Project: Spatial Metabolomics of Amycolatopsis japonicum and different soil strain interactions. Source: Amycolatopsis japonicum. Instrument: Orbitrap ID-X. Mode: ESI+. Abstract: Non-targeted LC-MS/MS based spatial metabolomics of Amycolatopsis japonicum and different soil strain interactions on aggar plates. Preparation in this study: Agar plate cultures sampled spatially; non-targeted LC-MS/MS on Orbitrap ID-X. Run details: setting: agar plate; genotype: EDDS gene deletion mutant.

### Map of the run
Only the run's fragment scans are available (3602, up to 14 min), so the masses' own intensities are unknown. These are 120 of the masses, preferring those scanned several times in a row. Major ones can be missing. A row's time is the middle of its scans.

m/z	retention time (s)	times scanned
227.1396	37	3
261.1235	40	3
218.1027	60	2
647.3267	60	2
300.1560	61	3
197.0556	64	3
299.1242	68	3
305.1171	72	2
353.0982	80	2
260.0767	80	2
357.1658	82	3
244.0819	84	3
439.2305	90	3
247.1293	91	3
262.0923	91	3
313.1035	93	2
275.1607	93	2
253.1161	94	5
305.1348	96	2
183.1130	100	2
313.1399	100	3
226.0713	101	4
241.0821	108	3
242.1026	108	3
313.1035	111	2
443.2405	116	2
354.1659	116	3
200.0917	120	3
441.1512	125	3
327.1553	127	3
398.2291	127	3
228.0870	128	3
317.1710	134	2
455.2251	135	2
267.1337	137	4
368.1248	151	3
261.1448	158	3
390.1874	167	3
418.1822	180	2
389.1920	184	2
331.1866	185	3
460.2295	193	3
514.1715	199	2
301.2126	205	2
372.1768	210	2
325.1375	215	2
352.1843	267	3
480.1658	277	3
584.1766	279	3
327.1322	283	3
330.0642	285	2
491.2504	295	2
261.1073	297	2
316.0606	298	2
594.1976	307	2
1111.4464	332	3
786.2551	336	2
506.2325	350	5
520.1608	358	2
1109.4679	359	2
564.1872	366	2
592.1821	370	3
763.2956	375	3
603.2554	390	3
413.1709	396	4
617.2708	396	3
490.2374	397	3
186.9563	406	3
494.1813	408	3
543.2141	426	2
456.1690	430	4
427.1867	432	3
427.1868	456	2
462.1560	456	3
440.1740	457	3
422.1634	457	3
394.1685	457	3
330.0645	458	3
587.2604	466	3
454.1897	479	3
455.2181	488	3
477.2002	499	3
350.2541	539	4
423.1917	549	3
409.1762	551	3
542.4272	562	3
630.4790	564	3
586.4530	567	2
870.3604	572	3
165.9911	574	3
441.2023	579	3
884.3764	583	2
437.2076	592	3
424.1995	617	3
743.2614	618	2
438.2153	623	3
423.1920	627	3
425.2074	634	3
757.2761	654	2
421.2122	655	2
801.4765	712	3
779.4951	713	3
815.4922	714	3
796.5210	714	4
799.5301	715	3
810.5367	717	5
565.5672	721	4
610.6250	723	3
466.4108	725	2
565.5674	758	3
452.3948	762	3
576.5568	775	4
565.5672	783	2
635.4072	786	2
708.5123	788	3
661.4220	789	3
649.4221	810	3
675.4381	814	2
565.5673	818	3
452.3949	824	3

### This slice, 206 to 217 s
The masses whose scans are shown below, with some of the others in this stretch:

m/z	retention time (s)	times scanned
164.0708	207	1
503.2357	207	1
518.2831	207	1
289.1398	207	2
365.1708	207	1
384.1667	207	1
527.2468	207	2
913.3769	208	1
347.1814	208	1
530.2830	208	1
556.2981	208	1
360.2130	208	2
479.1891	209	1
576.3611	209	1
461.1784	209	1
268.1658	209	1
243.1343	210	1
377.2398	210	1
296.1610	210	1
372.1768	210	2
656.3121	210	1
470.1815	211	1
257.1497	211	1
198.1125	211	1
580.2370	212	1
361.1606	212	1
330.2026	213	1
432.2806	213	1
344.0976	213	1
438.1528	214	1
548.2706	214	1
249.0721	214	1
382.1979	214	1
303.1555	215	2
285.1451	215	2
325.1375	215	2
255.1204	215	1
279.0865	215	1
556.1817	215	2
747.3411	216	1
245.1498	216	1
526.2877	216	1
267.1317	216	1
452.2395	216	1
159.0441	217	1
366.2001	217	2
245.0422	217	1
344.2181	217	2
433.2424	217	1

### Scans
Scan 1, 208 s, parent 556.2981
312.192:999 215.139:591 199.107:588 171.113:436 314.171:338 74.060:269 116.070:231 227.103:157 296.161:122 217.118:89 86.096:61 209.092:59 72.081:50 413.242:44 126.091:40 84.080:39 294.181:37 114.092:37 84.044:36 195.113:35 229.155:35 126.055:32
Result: Assigned ions: 314.171 C14H24N3O5+, 312.192 C15H26N3O4+, 215.139 C10H19N2O3+, 199.107 C9H15N2O3+, 171.113 C8H15N2O2+, 74.060 C3H8NO+. Tentative composition C25H42N5O9+. (p = 0.73).
Possible structures for C25H41N5O9 [M+H]+ (probability):
  CC(C)CC(NC(=O)C(N)CCC(=O)O)C(=O)N1CCCC1C(=O)NC(C(=O)N1CCCC1C(=O)O)C(C)O (in silico): 14%
  something else: 86%

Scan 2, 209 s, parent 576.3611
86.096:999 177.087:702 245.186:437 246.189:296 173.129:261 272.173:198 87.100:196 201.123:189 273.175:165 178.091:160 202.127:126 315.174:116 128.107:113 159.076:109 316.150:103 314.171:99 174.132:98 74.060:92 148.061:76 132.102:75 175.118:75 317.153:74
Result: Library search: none. No formula scored well. By mass alone: 173.129 C8H17N2O2+, 159.076 C6H11N2O3+, 128.107 C7H14NO+, 86.096 C5H12N+, 74.060 C3H8NO+.

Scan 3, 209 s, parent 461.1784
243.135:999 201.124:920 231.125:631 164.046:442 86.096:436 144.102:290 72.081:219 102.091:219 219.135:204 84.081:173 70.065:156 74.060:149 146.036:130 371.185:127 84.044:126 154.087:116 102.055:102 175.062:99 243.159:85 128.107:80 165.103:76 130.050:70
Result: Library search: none. No formula scored well. By mass alone: 144.102 C7H14NO2+, 102.091 C5H12NO+, 86.096 C5H12N+, 84.081 C5H10N+, 72.081 C4H10N+.

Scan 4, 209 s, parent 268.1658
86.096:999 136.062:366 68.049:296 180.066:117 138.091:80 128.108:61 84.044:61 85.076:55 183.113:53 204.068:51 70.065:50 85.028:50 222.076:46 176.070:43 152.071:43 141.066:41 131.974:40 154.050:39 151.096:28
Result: Tentative composition C13H22N3O3+. (p = 0.64)

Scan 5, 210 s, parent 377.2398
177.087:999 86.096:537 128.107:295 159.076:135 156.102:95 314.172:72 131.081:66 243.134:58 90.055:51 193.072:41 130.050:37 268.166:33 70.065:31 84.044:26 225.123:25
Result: Tentative composition C16H33N4O6+. This ion alone may not settle the call. (p = 0.69)

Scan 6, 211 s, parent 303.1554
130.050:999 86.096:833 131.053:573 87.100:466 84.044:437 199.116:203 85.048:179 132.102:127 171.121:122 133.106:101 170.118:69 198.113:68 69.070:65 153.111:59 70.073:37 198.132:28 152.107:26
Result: C13H23N2O6+; most likely C13H22N2O6 as [M+H]+. No structure assigned. (p = 0.99) Likely class: Carboxylic acids and derivatives.

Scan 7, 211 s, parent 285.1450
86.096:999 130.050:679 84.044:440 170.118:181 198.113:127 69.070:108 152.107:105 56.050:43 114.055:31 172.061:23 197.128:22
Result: Comes out with scan 6, and the two masses fit one molecule, C13H22N2O6, as [M+H]+ there and [M+H-H2O]+ here. So this ion is probably C13H21N2O5+.
Possible structures for C13H22N2O6 [M+H-H2O]+ (probability):
  CC(=O)NC(CCC(=O)NC(CC(C)C)C(=O)O)C(=O)O (in silico): 16%
  something else: 84%

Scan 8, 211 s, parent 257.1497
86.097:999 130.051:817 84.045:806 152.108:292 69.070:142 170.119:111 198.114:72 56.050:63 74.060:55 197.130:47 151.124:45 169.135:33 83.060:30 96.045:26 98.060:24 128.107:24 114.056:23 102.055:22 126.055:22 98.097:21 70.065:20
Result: The ion is C12H21N2O4+. This ion alone may not settle the call. (p = 0.97)

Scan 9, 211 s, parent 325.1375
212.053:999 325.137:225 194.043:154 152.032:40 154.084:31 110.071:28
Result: Comes out with scan 6, and together they fit one molecule, C13H22N2O6, as [M+H]+ there and [M+Na]+ here. That would make the ion C13H22N2NaO6+.

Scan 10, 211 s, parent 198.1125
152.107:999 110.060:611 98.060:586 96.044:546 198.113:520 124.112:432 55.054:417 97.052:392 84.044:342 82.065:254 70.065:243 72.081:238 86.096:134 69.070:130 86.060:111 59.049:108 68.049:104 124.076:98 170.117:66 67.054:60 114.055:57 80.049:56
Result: The ion is C10H16NO3+. (p = 0.98)

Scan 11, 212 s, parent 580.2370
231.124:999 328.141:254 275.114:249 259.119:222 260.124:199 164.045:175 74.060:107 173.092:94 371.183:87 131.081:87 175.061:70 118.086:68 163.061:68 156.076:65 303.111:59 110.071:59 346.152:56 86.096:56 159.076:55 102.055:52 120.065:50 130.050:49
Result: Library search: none. No formula scored well. By mass alone: 173.092 C7H13N2O3+, 131.081 C5H11N2O2+, 118.086 C5H12NO2+, 110.071 C5H8N3+, 74.060 C3H8NO+.

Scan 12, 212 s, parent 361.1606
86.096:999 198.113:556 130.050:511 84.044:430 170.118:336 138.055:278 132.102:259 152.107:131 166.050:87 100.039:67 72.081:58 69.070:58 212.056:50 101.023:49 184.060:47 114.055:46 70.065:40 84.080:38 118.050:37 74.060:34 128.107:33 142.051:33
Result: C15H25N2O8+; most likely C15H24N2O8 as [M+H]+. No structure assigned. (p = 0.94). Likely class: Carboxylic acids and derivatives.
Possible structures for C15H24N2O8 [M+H]+ (probability):
  CC(C)CC(NC(=O)CCC(NC(=O)CCC(=O)O)C(=O)O)C(=O)O (in silico): 8%
  CCC(C)C(NC(=O)CCC(NC(=O)CCC(=O)O)C(=O)O)C(=O)O (in silico): 3%
  something else: 89%

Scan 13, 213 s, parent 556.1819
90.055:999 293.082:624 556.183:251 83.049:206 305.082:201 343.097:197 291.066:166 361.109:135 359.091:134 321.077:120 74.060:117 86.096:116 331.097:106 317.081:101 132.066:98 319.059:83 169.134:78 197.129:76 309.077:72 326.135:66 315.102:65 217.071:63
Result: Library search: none. No formula scored well. By mass alone: 132.066 C5H10NO3+, 90.055 C3H8NO2+, 86.096 C5H12N+, 83.049 C5H7O+, 74.060 C3H8NO+.

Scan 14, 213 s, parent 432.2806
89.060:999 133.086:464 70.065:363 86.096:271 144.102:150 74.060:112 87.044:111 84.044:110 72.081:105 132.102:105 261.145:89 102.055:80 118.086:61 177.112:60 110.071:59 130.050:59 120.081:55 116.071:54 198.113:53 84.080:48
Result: Assigned ions: 133.086 C6H13O3+, 89.060 C4H9O2+, 87.044 C4H7O2+. The ion is C18H42NO10+. (p = 1.00) Likely class: Organooxygen compounds.

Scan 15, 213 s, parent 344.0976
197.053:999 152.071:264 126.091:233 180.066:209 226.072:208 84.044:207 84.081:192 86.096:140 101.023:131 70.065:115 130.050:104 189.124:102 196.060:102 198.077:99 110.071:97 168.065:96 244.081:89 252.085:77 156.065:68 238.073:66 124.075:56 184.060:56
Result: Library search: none. No formula scored well. By mass alone: 152.071 C8H10NO2+, 126.091 C7H12NO+, 86.096 C5H12N+, 84.081 C5H10N+, 84.044 C4H6NO+.

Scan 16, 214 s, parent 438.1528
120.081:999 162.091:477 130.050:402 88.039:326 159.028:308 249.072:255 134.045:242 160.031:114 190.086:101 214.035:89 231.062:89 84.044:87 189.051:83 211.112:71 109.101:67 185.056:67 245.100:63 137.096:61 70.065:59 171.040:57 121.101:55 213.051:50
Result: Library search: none. Candidate ion formulas, none certain: C20H20N7O5+ 0.12. By mass alone: 130.050 C5H8NO3+, 120.081 C8H10N+, 109.101 C8H13+, 88.039 C3H6NO2+, 84.044 C4H6NO+.

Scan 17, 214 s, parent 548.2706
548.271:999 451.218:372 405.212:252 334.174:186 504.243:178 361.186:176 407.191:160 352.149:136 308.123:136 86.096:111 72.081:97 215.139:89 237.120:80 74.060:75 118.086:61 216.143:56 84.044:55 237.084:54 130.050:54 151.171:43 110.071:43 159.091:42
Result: Tentative composition C24H39N5NaO8+. This ion alone may not settle the call. (p = 0.63)

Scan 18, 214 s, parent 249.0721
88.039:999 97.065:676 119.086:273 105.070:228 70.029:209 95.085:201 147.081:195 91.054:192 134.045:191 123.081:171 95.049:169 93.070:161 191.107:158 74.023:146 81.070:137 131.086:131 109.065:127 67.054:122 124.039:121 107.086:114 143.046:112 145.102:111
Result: Likely Aspartyl-Aspartate, NC(CC(=O)O)C(=O)NC(CC(=O)O)C(=O)O or a close isomer (C8H12N2O7, [M+H]+). (p = 0.75).
Possible structures for C8H12N2O7 [M+H]+ (probability):
  Aspartyl-Aspartate, NC(CC(=O)O)C(=O)NC(CC(=O)O)C(=O)O: 43%
  2-((S)-3-Amino-3-carboxypropanamido)succinic acid, NC(CC(=O)NC(CC(=O)O)C(=O)O)C(=O)O: 13%
  something else: 44%

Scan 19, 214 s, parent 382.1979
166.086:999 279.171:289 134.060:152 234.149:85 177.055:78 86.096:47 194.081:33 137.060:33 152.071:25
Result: C18H28N3O6+; most likely C18H27N3O6 as [M+H]+. No structure assigned. (p = 1.00) Likely class: Carboxylic acids and derivatives.

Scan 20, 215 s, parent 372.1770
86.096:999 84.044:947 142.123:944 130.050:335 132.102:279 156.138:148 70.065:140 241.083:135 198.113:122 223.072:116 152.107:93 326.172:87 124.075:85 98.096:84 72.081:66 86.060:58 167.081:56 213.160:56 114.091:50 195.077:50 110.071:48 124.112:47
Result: Assigned ions: 142.123 C8H16NO+, 130.050 C5H8NO3+, 86.096 C5H12N+, 84.044 C4H6NO+. The ion is C16H26N3O7+. (p = 0.97) Likely class: Carboxylic acids and derivatives.

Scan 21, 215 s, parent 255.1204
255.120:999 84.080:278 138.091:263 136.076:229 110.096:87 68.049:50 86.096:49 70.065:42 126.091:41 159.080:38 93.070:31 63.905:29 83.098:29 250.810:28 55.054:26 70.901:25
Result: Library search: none. No formula scored well. By mass alone: 138.091 C8H12NO+, 136.076 C8H10NO+, 110.096 C7H12N+, 84.080 C5H10N+, 68.049 C4H6N+.

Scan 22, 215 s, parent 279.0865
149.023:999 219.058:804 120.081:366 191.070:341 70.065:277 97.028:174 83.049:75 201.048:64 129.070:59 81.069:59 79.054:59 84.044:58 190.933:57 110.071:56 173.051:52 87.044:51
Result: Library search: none. No formula scored well. By mass alone: 120.081 C8H10N+, 97.028 C5H5O2+, 83.049 C5H7O+, 81.069 C6H9+, 70.065 C4H8N+.

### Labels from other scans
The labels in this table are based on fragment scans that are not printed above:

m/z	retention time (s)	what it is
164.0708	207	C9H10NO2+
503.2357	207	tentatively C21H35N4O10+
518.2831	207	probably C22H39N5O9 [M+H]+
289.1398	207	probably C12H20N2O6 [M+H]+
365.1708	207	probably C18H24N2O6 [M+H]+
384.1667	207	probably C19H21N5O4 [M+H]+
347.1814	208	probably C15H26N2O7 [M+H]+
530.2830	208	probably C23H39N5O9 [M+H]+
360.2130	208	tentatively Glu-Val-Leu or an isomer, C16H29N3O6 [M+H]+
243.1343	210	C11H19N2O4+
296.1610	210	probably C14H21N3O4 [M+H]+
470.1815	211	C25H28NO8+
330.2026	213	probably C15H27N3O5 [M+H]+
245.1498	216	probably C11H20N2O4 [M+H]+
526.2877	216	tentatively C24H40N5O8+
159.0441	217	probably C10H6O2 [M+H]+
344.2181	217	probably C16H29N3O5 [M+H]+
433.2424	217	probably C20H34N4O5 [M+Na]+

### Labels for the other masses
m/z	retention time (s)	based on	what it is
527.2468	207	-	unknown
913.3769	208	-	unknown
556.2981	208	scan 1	tentatively C25H42N5O9+
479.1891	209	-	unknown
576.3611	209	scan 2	unknown
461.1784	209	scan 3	unknown
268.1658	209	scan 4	tentatively C13H22N3O3+
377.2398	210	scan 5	tentatively C16H33N4O6+
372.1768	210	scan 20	C16H26N3O7+
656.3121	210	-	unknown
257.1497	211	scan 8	probably C12H21N2O4+
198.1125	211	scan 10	C10H16NO3+
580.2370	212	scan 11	unknown
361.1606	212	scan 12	probably C15H24N2O8 [M+H]+
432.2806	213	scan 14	C18H42NO10+
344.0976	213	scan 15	unknown
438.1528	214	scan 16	unknown
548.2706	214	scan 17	tentatively C24H39N5NaO8+
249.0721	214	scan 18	likely Aspartyl-Aspartate or an isomer, C8H12N2O7 [M+H]+
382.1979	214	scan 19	probably C18H27N3O6 [M+H]+
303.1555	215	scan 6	probably C13H22N2O6 [M+H]+
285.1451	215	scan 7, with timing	probably [M+H-H2O]+ of the molecule that gives 303.1555 (C13H22N2O6)
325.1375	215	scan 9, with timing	probably [M+Na]+ of the molecule that gives 303.1555 (C13H22N2O6)
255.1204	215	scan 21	unknown
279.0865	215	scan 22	unknown
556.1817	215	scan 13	unknown
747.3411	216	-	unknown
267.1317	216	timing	probably [M+Na]+ of the molecule that gives 245.1498 (C11H20N2O4)
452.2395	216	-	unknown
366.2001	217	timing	probably [M+Na]+ of the molecule that gives 344.2181 (C16H29N3O5)
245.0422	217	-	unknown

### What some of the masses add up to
- At 215 s, 3 masses probably come from one molecule, C13H22N2O6: 303.1555 [M+H]+, 325.1375 [M+Na]+ and 285.1451 [M+H-H2O]+.
- At 216 s, 2 masses probably come from one molecule, C11H20N2O4: 245.1498 [M+H]+ and 267.1317 [M+Na]+.
- At 217 s, 2 masses probably come from one molecule, C16H29N3O5: 344.2181 [M+H]+ and 366.2001 [M+Na]+.